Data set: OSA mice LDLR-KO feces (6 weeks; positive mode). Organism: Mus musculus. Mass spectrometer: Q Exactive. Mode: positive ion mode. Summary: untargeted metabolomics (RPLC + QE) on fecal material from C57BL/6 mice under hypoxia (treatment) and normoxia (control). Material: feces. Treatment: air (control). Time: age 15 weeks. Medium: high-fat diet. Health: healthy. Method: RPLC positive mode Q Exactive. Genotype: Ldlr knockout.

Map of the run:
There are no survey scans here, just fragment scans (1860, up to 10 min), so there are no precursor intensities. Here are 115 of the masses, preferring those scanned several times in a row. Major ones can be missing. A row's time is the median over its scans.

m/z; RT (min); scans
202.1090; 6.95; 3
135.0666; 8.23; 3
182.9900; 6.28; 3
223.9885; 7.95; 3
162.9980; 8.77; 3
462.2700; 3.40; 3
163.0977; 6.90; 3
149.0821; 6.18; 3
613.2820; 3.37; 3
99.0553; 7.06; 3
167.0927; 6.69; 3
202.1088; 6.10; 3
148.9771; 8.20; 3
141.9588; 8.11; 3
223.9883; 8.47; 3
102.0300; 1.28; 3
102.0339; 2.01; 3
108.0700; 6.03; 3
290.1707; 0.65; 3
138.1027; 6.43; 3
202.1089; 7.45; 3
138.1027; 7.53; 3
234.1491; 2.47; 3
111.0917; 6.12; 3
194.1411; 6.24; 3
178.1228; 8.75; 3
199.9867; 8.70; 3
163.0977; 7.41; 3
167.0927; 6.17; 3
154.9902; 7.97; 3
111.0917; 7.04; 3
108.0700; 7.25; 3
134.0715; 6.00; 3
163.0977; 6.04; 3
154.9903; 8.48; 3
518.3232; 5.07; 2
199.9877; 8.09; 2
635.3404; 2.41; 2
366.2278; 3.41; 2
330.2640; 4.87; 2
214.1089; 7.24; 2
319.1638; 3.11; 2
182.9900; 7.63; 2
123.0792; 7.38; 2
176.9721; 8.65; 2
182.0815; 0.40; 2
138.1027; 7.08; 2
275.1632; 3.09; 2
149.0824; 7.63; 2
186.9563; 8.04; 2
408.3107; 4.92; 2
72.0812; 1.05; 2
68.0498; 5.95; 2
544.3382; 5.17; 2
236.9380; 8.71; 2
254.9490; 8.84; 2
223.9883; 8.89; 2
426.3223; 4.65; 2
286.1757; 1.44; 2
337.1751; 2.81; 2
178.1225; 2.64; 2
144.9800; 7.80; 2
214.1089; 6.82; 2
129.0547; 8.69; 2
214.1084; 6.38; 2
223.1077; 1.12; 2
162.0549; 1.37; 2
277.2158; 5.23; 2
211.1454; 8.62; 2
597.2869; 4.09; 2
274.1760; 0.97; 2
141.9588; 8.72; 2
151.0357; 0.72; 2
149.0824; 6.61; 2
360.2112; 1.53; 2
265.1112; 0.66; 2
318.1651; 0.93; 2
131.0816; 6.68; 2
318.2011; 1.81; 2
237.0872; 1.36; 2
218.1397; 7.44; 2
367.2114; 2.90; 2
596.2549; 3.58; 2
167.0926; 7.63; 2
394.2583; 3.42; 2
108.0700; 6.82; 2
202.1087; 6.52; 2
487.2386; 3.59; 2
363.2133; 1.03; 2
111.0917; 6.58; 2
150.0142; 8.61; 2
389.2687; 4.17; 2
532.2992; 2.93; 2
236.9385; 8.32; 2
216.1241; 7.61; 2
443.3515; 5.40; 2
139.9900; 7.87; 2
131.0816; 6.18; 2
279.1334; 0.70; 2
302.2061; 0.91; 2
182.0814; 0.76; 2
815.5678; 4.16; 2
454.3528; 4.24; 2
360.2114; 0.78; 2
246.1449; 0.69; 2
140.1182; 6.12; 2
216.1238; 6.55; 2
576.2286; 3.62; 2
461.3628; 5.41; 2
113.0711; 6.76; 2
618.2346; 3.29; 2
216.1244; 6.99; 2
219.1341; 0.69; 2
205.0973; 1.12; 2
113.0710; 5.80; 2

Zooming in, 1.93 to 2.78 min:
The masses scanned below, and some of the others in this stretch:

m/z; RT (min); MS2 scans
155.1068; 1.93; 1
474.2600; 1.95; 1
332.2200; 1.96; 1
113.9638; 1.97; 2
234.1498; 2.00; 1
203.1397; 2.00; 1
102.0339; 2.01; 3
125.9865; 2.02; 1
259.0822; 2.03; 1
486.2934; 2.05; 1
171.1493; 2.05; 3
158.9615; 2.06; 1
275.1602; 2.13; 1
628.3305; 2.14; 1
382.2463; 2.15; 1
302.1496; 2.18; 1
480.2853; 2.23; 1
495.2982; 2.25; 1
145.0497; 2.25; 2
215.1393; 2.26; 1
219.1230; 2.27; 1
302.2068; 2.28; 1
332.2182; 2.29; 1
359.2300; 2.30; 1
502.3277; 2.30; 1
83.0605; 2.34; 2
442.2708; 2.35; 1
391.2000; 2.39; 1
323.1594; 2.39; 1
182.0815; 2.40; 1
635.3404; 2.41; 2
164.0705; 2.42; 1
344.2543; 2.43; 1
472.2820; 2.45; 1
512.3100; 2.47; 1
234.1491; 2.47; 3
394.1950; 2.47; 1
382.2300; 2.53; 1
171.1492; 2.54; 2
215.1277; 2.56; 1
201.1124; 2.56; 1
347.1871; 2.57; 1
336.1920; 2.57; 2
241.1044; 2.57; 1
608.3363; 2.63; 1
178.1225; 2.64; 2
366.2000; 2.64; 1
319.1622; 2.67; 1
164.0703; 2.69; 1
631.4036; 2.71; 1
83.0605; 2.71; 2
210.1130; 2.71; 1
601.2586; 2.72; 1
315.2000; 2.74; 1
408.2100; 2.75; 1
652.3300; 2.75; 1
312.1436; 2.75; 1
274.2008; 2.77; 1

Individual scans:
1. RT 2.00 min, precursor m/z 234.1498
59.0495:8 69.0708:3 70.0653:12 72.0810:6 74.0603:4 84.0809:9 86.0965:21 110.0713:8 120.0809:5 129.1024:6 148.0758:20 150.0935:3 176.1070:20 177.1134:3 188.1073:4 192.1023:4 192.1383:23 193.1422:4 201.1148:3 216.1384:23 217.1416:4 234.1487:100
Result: Ion formula C14H20NO2+; adduct and structure open. Confidence 0.99.
Peak formulas, by exact mass:
59.0495 = C3H7O+ (loss of C11H13NO)
69.0708 = C5H9+ (loss of C9H11NO2)
70.0653 = C4H8N+ (loss of C10H12O2)
72.0810 = C4H10N+ (loss of C10H10O2)
74.0603 = C3H8NO+ (loss of C11H12O)
84.0809 = C5H10N+ (loss of C9H10O2)
86.0965 = C5H12N+ (loss of C9H8O2)
120.0809 = C8H10N+ (loss of C6H10O2)
148.0758 = C9H10NO+ (loss of C5H10O)
176.1070 = C11H14NO+ (loss of C3H6O)
188.1073 = C12H14NO+ (loss of C2H6O)
192.1023 = C11H14NO2+ (loss of C3H6)
192.1383 = C12H18NO+ (loss of C2H2O)
201.1148 = C13H15NO+•
216.1384 = C14H18NO+ (loss of H2O)
234.1487 = precursor

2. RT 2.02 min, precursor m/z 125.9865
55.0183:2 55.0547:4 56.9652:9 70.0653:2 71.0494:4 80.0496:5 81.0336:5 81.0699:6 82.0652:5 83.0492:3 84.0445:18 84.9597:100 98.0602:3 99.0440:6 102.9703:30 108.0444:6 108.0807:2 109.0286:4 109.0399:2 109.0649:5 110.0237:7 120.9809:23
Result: Reads as calcium adduct ion (CaC3H4NO2+). Confidence 0.65.

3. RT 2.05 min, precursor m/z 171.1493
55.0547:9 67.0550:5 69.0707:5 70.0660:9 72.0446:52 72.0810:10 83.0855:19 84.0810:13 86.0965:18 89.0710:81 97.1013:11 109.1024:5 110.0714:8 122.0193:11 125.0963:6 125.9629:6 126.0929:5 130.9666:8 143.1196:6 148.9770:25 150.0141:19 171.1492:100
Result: Tentatively 3-Cyclohexyl-1,1-dimethylurea, CN(C)C(=O)NC1CCCCC1 (C9H18N2O, [M+H]+). Confidence 0.60.
Peak formulas, by exact mass:
55.0547 = C4H7+ (loss of C5H12N2O)
67.0550 = C5H7+ (loss of C4H12N2O)
69.0707 = C5H9+ (loss of C4H10N2O)
70.0660 = C4H8N+ (loss of C5H11NO)
72.0446 = C3H6NO+ (loss of C6H13N)
72.0810 = C4H10N+ (loss of C5H9NO)
83.0855 = C6H11+ (loss of C3H8N2O)
84.0810 = C5H10N+ (loss of C4H9NO)
86.0965 = C5H12N+ (loss of C4H7NO)
89.0710 = C3H9N2O+ (loss of C6H10)
97.1013 = C7H13+ (loss of C2H6N2O)
109.1024 = C8H13+ (loss of CH6N2O)
125.0963 = C8H13O+ (loss of CH6N2)
171.1492 = precursor
Chance of each structure for C9H18N2O [M+H]+:
3-Cyclohexyl-1,1-dimethylurea, CN(C)C(=O)NC1CCCCC1 0.60
other 0.40

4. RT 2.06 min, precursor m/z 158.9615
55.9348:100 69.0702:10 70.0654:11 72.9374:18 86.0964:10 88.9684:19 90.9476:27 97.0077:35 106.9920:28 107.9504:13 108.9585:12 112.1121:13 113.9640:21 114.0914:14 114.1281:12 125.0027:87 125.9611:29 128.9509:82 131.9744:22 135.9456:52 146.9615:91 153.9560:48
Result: Likely salt cluster ion. Confidence 0.80.

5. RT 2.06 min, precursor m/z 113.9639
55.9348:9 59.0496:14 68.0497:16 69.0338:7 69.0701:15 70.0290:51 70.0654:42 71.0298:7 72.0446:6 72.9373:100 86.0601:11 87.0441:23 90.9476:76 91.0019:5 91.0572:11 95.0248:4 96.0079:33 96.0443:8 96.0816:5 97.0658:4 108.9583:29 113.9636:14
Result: Reads as iron adduct ion (FeC2H4NO+). Confidence 0.97.

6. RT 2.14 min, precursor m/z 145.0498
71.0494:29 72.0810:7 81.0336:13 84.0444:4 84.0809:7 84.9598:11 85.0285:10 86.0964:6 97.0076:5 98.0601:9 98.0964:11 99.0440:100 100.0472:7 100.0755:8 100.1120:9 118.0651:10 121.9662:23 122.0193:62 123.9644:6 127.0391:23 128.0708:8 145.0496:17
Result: Ion formula C6H9O4+; adduct and structure open. Confidence 0.99.
Peak formulas, by exact mass:
71.0494 = C4H7O+ (loss of C2H2O3)
81.0336 = C5H5O+ (loss of CH2O2 + H2O)
85.0285 = C4H5O2+ (loss of C2H4O2)
99.0440 = C5H7O2+ (loss of CH2O2)
127.0391 = C6H7O3+ (loss of H2O)
145.0496 = precursor

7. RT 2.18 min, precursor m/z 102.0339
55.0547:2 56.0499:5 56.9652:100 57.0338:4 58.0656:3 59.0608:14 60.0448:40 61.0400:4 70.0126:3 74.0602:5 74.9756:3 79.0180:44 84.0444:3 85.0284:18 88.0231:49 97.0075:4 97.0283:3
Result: Unassigned.

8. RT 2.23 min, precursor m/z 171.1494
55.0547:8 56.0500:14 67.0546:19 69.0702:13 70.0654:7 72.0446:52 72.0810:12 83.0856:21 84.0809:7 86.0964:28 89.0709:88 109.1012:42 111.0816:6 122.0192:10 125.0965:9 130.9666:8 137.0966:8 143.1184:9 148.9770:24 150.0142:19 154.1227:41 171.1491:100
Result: Ion C9H19N2O+, likely [M+H]+ of C9H18N2O; structure open. Confidence 0.90.
Peak formulas, by exact mass:
55.0547 = C4H7+ (loss of C5H12N2O)
56.0500 = C3H6N+ (loss of C6H13NO)
67.0546 = C5H7+ (loss of C4H12N2O)
69.0702 = C5H9+ (loss of C4H10N2O)
70.0654 = C4H8N+ (loss of C5H11NO)
72.0446 = C3H6NO+ (loss of C6H13N)
72.0810 = C4H10N+ (loss of C5H9NO)
83.0856 = C6H11+ (loss of C3H8N2O)
84.0809 = C5H10N+ (loss of C4H9NO)
86.0964 = C5H12N+ (loss of C4H7NO)
89.0709 = C3H9N2O+ (loss of C6H10)
109.1012 = C8H13+ (loss of CH6N2O)
111.0816 = C7H11O+ (loss of C2H8N2)
125.0965 = C8H13O+ (loss of CH6N2)
143.1184 = C7H15N2O+ (loss of C2H4)
154.1227 = C9H16NO+ (loss of NH3)
171.1491 = precursor

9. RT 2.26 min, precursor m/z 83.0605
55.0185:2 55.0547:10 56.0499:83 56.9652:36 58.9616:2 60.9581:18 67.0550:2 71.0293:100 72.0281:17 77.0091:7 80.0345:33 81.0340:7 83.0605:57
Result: Ion formula C4H7N2+; adduct and structure open. This scan alone may not settle the call. Some main peaks are unassigned, so the spectrum may be mixed.

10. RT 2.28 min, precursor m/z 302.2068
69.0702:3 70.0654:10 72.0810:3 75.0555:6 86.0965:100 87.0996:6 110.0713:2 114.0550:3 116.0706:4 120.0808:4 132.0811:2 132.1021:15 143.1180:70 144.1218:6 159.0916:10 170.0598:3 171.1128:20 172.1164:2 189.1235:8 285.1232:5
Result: Ion C14H28N3O4+, likely [M+H]+ of C14H27N3O4; structure open. Confidence 0.98.
Peak formulas, by exact mass:
70.0654 = C4H8N+
75.0555 = C2H7N2O+
86.0965 = C5H12N+
132.1021 = C6H14NO2+ (loss of C8H14N2O2)
143.1180 = C7H15N2O+ (loss of C7H13NO3)
159.0916 = C10H11N2+
171.1128 = C8H15N2O2+ (loss of C6H13NO2)
189.1235 = C8H17N2O3+ (loss of C6H11NO)
Chance of each structure for C14H27N3O4 [M+H]+:
Gly-Ile-Ile, CCC(C)C(NC(=O)C(NC(=O)CN)C(C)CC)C(=O)O 0.17
Gly-Leu-Ile, CCC(C)C(NC(=O)C(CC(C)C)NC(=O)CN)C(=O)O 0.05
Gly-Ile-Leu, CCC(C)C(NC(=O)CN)C(=O)NC(CC(C)C)C(=O)O 0.04
other 0.74

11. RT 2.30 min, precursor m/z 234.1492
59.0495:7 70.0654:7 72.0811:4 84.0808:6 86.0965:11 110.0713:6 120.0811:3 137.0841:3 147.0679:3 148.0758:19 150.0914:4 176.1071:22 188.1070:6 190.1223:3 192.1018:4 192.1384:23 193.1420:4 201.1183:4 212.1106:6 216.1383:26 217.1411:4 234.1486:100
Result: Ion formula C14H20NO2+; adduct and structure open. Confidence 1.00.
Peak formulas, by exact mass:
59.0495 = C3H7O+ (loss of C11H13NO)
70.0654 = C4H8N+ (loss of C10H12O2)
72.0811 = C4H10N+ (loss of C10H10O2)
84.0808 = C5H10N+ (loss of C9H10O2)
86.0965 = C5H12N+ (loss of C9H8O2)
120.0811 = C8H10N+ (loss of C6H10O2)
137.0841 = C8H11NO+•
147.0679 = C9H9NO+•
148.0758 = C9H10NO+ (loss of C5H10O)
150.0914 = C9H12NO+ (loss of C5H8O)
176.1071 = C11H14NO+ (loss of C3H6O)
188.1070 = C12H14NO+ (loss of C2H6O)
190.1223 = C12H16NO+ (loss of C2H4O)
192.1018 = C11H14NO2+ (loss of C3H6)
192.1384 = C12H18NO+ (loss of C2H2O)
216.1383 = C14H18NO+ (loss of H2O)
234.1486 = precursor

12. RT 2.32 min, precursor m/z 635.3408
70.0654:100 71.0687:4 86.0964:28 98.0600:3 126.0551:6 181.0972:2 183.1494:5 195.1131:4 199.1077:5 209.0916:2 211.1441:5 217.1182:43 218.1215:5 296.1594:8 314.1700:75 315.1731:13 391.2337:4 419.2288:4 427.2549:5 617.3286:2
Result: Ion C30H47N6O9+, likely [M+H]+ of C30H46N6O9; structure open. Confidence 0.78.
Peak formulas, by exact mass:
70.0654 = C4H8N+
86.0964 = C5H12N+
126.0551 = C6H8NO2+
183.1494 = C10H19N2O+
195.1131 = C10H15N2O2+
199.1077 = C9H15N2O3+
211.1441 = C11H19N2O2+
296.1594 = C14H22N3O4+
314.1700 = C14H24N3O5+
427.2549 = C20H35N4O6+
Chance of each structure for C30H46N6O9 [M+H]+:
CC(C)CC(NC(=O)C1CCCN1C(=O)C1CCC(=O)N1)C(=O)N1CCCC1C(=O)N1CCCC1C(=O)NC(C(=O)O)C(C)O (in silico) 0.12
other 0.88

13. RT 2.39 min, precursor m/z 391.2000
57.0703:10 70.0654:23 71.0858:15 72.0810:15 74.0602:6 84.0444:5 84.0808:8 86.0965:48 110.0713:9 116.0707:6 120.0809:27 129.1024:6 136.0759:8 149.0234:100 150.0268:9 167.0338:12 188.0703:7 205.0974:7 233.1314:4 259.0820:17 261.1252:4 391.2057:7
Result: By mass alone: 120.0809 C8H10N+, 116.0707 C5H10NO2+, 86.0965 C5H12N+, 84.0808 C5H10N+, 84.0444 C4H6NO+, 74.0602 C3H8NO+, 72.0810 C4H10N+, 71.0858 C5H11+, 70.0654 C4H8N+, 57.0703 C4H9+. Often a marker: 120.0809 (phenylalanine immonium), 86.0965 (leucine or isoleucine immonium), 70.0654 (proline immonium); isomers are possible.

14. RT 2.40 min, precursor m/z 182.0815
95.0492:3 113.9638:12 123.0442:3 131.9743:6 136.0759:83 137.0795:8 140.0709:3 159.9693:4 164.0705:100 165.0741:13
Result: Ion formula C9H12NO3+; adduct and structure open. Confidence 0.99.
Peak formulas, by exact mass:
136.0759 = C8H10NO+ (loss of CH2O2)
164.0705 = C9H10NO2+ (loss of H2O)

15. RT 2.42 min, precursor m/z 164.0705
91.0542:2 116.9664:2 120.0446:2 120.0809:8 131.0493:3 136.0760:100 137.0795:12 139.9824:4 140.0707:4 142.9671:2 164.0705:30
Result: Tentatively Tyrosine, NC(Cc1ccc(O)cc1)C(=O)O or a related isomer (C9H11NO3, [M+H-H2O]+). This scan alone may not settle the call. Confidence 0.51.
Peak formulas, by exact mass:
120.0809 = C8H10N+ (loss of CO2)
136.0760 = C8H10NO+ (loss of CO)
164.0705 = precursor

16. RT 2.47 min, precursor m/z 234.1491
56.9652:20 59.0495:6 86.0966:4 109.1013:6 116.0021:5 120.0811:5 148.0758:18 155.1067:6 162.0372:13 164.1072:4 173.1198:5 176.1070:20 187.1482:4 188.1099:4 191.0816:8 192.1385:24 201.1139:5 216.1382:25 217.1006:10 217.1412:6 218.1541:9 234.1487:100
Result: Best ion formula, uncertain: C14H20NO2+. Confidence 0.70.
Peak formulas, by exact mass:
59.0495 = C3H7O+ (loss of C11H13NO)
86.0966 = C5H12N+ (loss of C9H8O2)
109.1013 = C8H13+ (loss of C6H7NO2)
120.0811 = C8H10N+ (loss of C6H10O2)
148.0758 = C9H10NO+ (loss of C5H10O)
155.1067 = C9H15O2+ (loss of C5H5N)
164.1072 = C10H14NO+ (loss of C4H6O)
173.1198 = C12H15N+•
176.1070 = C11H14NO+ (loss of C3H6O)
192.1385 = C12H18NO+ (loss of C2H2O)
201.1139 = C13H15NO+•
216.1382 = C14H18NO+ (loss of H2O)
234.1487 = precursor

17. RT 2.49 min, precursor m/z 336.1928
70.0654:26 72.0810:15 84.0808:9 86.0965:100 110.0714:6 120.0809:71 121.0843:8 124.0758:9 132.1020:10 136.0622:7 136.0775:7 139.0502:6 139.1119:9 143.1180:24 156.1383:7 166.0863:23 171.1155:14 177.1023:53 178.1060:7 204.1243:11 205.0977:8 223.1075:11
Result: Tentatively Leu-Gly-Phe, CC(C)CC(N)C(=O)NCC(=O)NC(Cc1ccccc1)C(=O)O or a related isomer (C17H25N3O4, [M+H]+). Confidence 0.51.
Peak formulas, by exact mass:
70.0654 = C4H8N+
72.0810 = C4H10N+
84.0808 = C5H10N+
86.0965 = C5H12N+
110.0714 = C5H8N3+
120.0809 = C8H10N+
124.0758 = C7H10NO+
132.1020 = C6H14NO2+
139.0502 = C6H7N2O2+ (loss of C11H19NO2)
139.1119 = C9H15O+ (loss of C8H11N3O3)
143.1180 = C7H15N2O+ (loss of C10H11NO3)
156.1383 = C9H18NO+ (loss of C8H8N2O3)
166.0863 = C9H12NO2+ (loss of C8H14N2O2)
177.1023 = C10H13N2O+ (loss of C7H13NO3)
204.1243 = C9H18NO4+ (loss of C8H8N2)
205.0977 = C11H13N2O2+ (loss of C6H13NO2)
223.1075 = C11H15N2O3+ (loss of C6H11NO)
Chance of each structure for C17H25N3O4 [M+H]+:
Leu-Gly-Phe, CC(C)CC(N)C(=O)NCC(=O)NC(Cc1ccccc1)C(=O)O 0.14
Ile-Gly-Phe, CCC(C)C(N)C(=O)NCC(=O)NC(Cc1ccccc1)C(=O)O 0.06
Gly-Leu-Phe, CC(C)CC(NC(=O)CN)C(=O)NC(Cc1ccccc1)C(=O)O 0.05
other 0.75

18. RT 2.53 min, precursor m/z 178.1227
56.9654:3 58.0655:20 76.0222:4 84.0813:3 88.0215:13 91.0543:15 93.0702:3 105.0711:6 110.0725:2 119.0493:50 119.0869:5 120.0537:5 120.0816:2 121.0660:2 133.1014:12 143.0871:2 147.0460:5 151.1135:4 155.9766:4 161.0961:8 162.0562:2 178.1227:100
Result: Ion C11H16NO+, likely [M+H]+ of C11H15NO; structure open. Confidence 0.82.
Peak formulas, by exact mass:
58.0655 = C3H8N+ (loss of C8H8O)
84.0813 = C5H10N+ (loss of C6H6O)
91.0543 = C7H7+ (loss of C4H9NO)
93.0702 = C7H9+ (loss of C4H7NO)
105.0711 = C8H9+ (loss of C3H7NO)
119.0493 = C8H7O+ (loss of C3H9N)
133.1014 = C10H13+ (loss of CH3NO)
161.0961 = C11H13O+ (loss of NH3)
178.1227 = precursor

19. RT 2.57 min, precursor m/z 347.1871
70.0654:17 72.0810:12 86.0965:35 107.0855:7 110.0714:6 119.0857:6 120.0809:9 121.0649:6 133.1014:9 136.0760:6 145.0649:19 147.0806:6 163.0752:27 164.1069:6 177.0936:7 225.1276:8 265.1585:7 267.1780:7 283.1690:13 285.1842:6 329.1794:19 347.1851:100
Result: By mass alone: 133.1014 C10H13+, 120.0809 C8H10N+, 119.0857 C9H11+, 107.0855 C8H11+, 86.0965 C5H12N+, 72.0810 C4H10N+, 70.0654 C4H8N+. Often a marker: 120.0809 (phenylalanine immonium), 86.0965 (leucine or isoleucine immonium), 70.0654 (proline immonium); isomers are possible.

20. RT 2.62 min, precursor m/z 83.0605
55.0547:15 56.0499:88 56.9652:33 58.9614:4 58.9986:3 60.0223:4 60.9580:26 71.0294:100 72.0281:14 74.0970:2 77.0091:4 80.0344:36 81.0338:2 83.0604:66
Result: Ion formula C4H7N2+; adduct and structure open. This scan alone may not settle the call. Some main peaks are unassigned, so the spectrum may be mixed.

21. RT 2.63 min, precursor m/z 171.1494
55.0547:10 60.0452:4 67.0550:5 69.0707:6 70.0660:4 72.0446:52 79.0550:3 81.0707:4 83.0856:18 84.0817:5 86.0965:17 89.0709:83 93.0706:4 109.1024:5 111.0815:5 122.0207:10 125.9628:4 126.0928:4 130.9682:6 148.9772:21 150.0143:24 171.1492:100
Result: Tentatively 3-Cyclohexyl-1,1-dimethylurea, CN(C)C(=O)NC1CCCCC1 (C9H18N2O, [M+H]+). Confidence 0.61.
Peak formulas, by exact mass:
55.0547 = C4H7+ (loss of C5H12N2O)
60.0452 = C2H6NO+ (loss of C7H13N)
67.0550 = C5H7+ (loss of C4H12N2O)
69.0707 = C5H9+ (loss of C4H10N2O)
70.0660 = C4H8N+ (loss of C5H11NO)
72.0446 = C3H6NO+ (loss of C6H13N)
79.0550 = C6H7+
81.0707 = C6H9+ (loss of C3H10N2O)
83.0856 = C6H11+ (loss of C3H8N2O)
84.0817 = C5H10N+ (loss of C4H9NO)
86.0965 = C5H12N+ (loss of C4H7NO)
89.0709 = C3H9N2O+ (loss of C6H10)
93.0706 = C7H9+
109.1024 = C8H13+ (loss of CH6N2O)
111.0815 = C7H11O+ (loss of C2H8N2)
171.1492 = precursor
Chance of each structure for C9H18N2O [M+H]+:
3-Cyclohexyl-1,1-dimethylurea, CN(C)C(=O)NC1CCCCC1 0.61
other 0.39

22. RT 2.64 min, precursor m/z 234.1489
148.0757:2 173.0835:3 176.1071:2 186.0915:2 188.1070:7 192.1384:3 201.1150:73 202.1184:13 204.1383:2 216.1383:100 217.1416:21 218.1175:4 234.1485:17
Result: Ion formula C14H20NO2+; adduct and structure open. Confidence 1.00. Likely class: Indoles and derivatives.
Peak formulas, by exact mass:
188.1070 = C12H14NO+ (loss of C2H6O)
201.1150 = C13H15NO+•
216.1383 = C14H18NO+ (loss of H2O)
234.1485 = precursor

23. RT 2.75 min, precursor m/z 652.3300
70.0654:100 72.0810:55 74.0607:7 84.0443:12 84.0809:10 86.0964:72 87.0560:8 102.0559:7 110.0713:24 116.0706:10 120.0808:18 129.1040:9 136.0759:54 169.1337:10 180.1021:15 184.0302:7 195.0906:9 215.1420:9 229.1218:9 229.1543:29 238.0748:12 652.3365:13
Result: Best ion formula, uncertain: C29H51KN5O9+. This ion alone may not settle the call. Confidence 0.56.
Peak formulas, by exact mass:
70.0654 = C4H8N+
72.0810 = C4H10N+
74.0607 = C3H8NO+
84.0443 = C4H6NO+
84.0809 = C5H10N+
86.0964 = C5H12N+
87.0560 = C3H7N2O+
102.0559 = C4H8NO2+
110.0713 = C5H8N3+
116.0706 = C5H10NO2+
120.0808 = C8H10N+
136.0759 = C8H10NO+
169.1337 = C9H17N2O+
180.1021 = C10H14NO2+
229.1543 = C11H21N2O3+
238.0748 = C12H13KN3+
652.3365 = precursor

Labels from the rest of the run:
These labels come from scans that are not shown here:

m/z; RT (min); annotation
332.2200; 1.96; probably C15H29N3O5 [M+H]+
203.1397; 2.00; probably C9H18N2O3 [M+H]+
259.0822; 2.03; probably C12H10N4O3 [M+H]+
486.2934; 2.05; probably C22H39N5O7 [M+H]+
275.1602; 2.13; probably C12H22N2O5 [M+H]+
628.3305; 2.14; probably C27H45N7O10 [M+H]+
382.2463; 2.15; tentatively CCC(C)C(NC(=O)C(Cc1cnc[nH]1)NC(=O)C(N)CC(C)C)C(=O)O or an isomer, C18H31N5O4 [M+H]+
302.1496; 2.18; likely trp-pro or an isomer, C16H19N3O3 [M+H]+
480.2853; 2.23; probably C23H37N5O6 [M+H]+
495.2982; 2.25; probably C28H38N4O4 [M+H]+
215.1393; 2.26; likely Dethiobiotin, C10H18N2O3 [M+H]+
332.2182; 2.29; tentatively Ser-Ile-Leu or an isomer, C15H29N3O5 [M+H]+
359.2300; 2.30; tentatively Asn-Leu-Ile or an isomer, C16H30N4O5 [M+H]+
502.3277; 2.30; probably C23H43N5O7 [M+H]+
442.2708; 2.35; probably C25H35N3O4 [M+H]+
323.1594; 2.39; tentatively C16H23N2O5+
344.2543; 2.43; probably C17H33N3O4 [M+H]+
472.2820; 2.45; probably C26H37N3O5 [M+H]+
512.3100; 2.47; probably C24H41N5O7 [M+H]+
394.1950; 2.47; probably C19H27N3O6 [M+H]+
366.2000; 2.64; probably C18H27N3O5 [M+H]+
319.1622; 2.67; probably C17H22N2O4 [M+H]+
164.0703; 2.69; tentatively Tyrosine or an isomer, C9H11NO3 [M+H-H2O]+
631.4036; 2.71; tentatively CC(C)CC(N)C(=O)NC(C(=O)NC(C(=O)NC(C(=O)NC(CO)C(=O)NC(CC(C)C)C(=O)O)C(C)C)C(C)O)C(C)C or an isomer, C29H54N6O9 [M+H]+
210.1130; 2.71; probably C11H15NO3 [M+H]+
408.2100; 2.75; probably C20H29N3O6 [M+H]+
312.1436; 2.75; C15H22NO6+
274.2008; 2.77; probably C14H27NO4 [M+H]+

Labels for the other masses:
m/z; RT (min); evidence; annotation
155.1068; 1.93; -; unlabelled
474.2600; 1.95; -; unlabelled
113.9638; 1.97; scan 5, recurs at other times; probably an iron adduct ion (perhaps background, or a peak's tail)
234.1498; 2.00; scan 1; C14H20NO2+
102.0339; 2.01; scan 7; unlabelled
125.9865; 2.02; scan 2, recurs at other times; probably a calcium adduct ion (perhaps background, or a peak's tail)
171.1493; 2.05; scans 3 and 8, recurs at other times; tentatively 3-Cyclohexyl-1,1-dimethylurea, C9H18N2O [M+H]+ (perhaps background, or a peak's tail)
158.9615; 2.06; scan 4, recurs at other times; probably a salt cluster ion (perhaps background, or a peak's tail)
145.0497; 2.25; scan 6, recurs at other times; C6H9O4+ (perhaps background, or a peak's tail)
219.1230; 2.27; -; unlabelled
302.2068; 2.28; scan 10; probably C14H27N3O4 [M+H]+
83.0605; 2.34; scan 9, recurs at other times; probably C4H7N2+ (the spectrum may be mixed) (perhaps background, or a peak's tail)
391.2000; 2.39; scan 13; unlabelled
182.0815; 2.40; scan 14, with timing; probably [M+H]+ of the molecule that gives 164.0705 (tentatively Tyrosine or an isomer)
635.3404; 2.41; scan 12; probably C30H46N6O9 [M+H]+
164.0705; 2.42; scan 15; tentatively Tyrosine or an isomer, C9H11NO3 [M+H-H2O]+
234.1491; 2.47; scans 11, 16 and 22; C14H20NO2+
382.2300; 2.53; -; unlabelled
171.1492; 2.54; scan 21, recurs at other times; tentatively 3-Cyclohexyl-1,1-dimethylurea, C9H18N2O [M+H]+ (perhaps background, or a peak's tail)
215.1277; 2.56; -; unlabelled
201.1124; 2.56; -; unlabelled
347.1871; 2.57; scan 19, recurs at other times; unlabelled (perhaps background, or a peak's tail)
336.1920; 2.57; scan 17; tentatively Leu-Gly-Phe or an isomer, C17H25N3O4 [M+H]+
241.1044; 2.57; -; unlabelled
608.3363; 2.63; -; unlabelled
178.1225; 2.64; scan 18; probably C11H15NO [M+H]+
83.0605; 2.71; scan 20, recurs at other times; probably C4H7N2+ (the spectrum may be mixed) (perhaps background, or a peak's tail)
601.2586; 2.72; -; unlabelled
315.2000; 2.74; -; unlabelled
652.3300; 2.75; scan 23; tentatively C29H51KN5O9+

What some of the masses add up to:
- At 2.42 min, 2 masses probably come from one molecule, tentatively Tyrosine or an isomer (C9H11NO3): 164.0705 [M+H-H2O]+ and 182.0815 [M+H]+.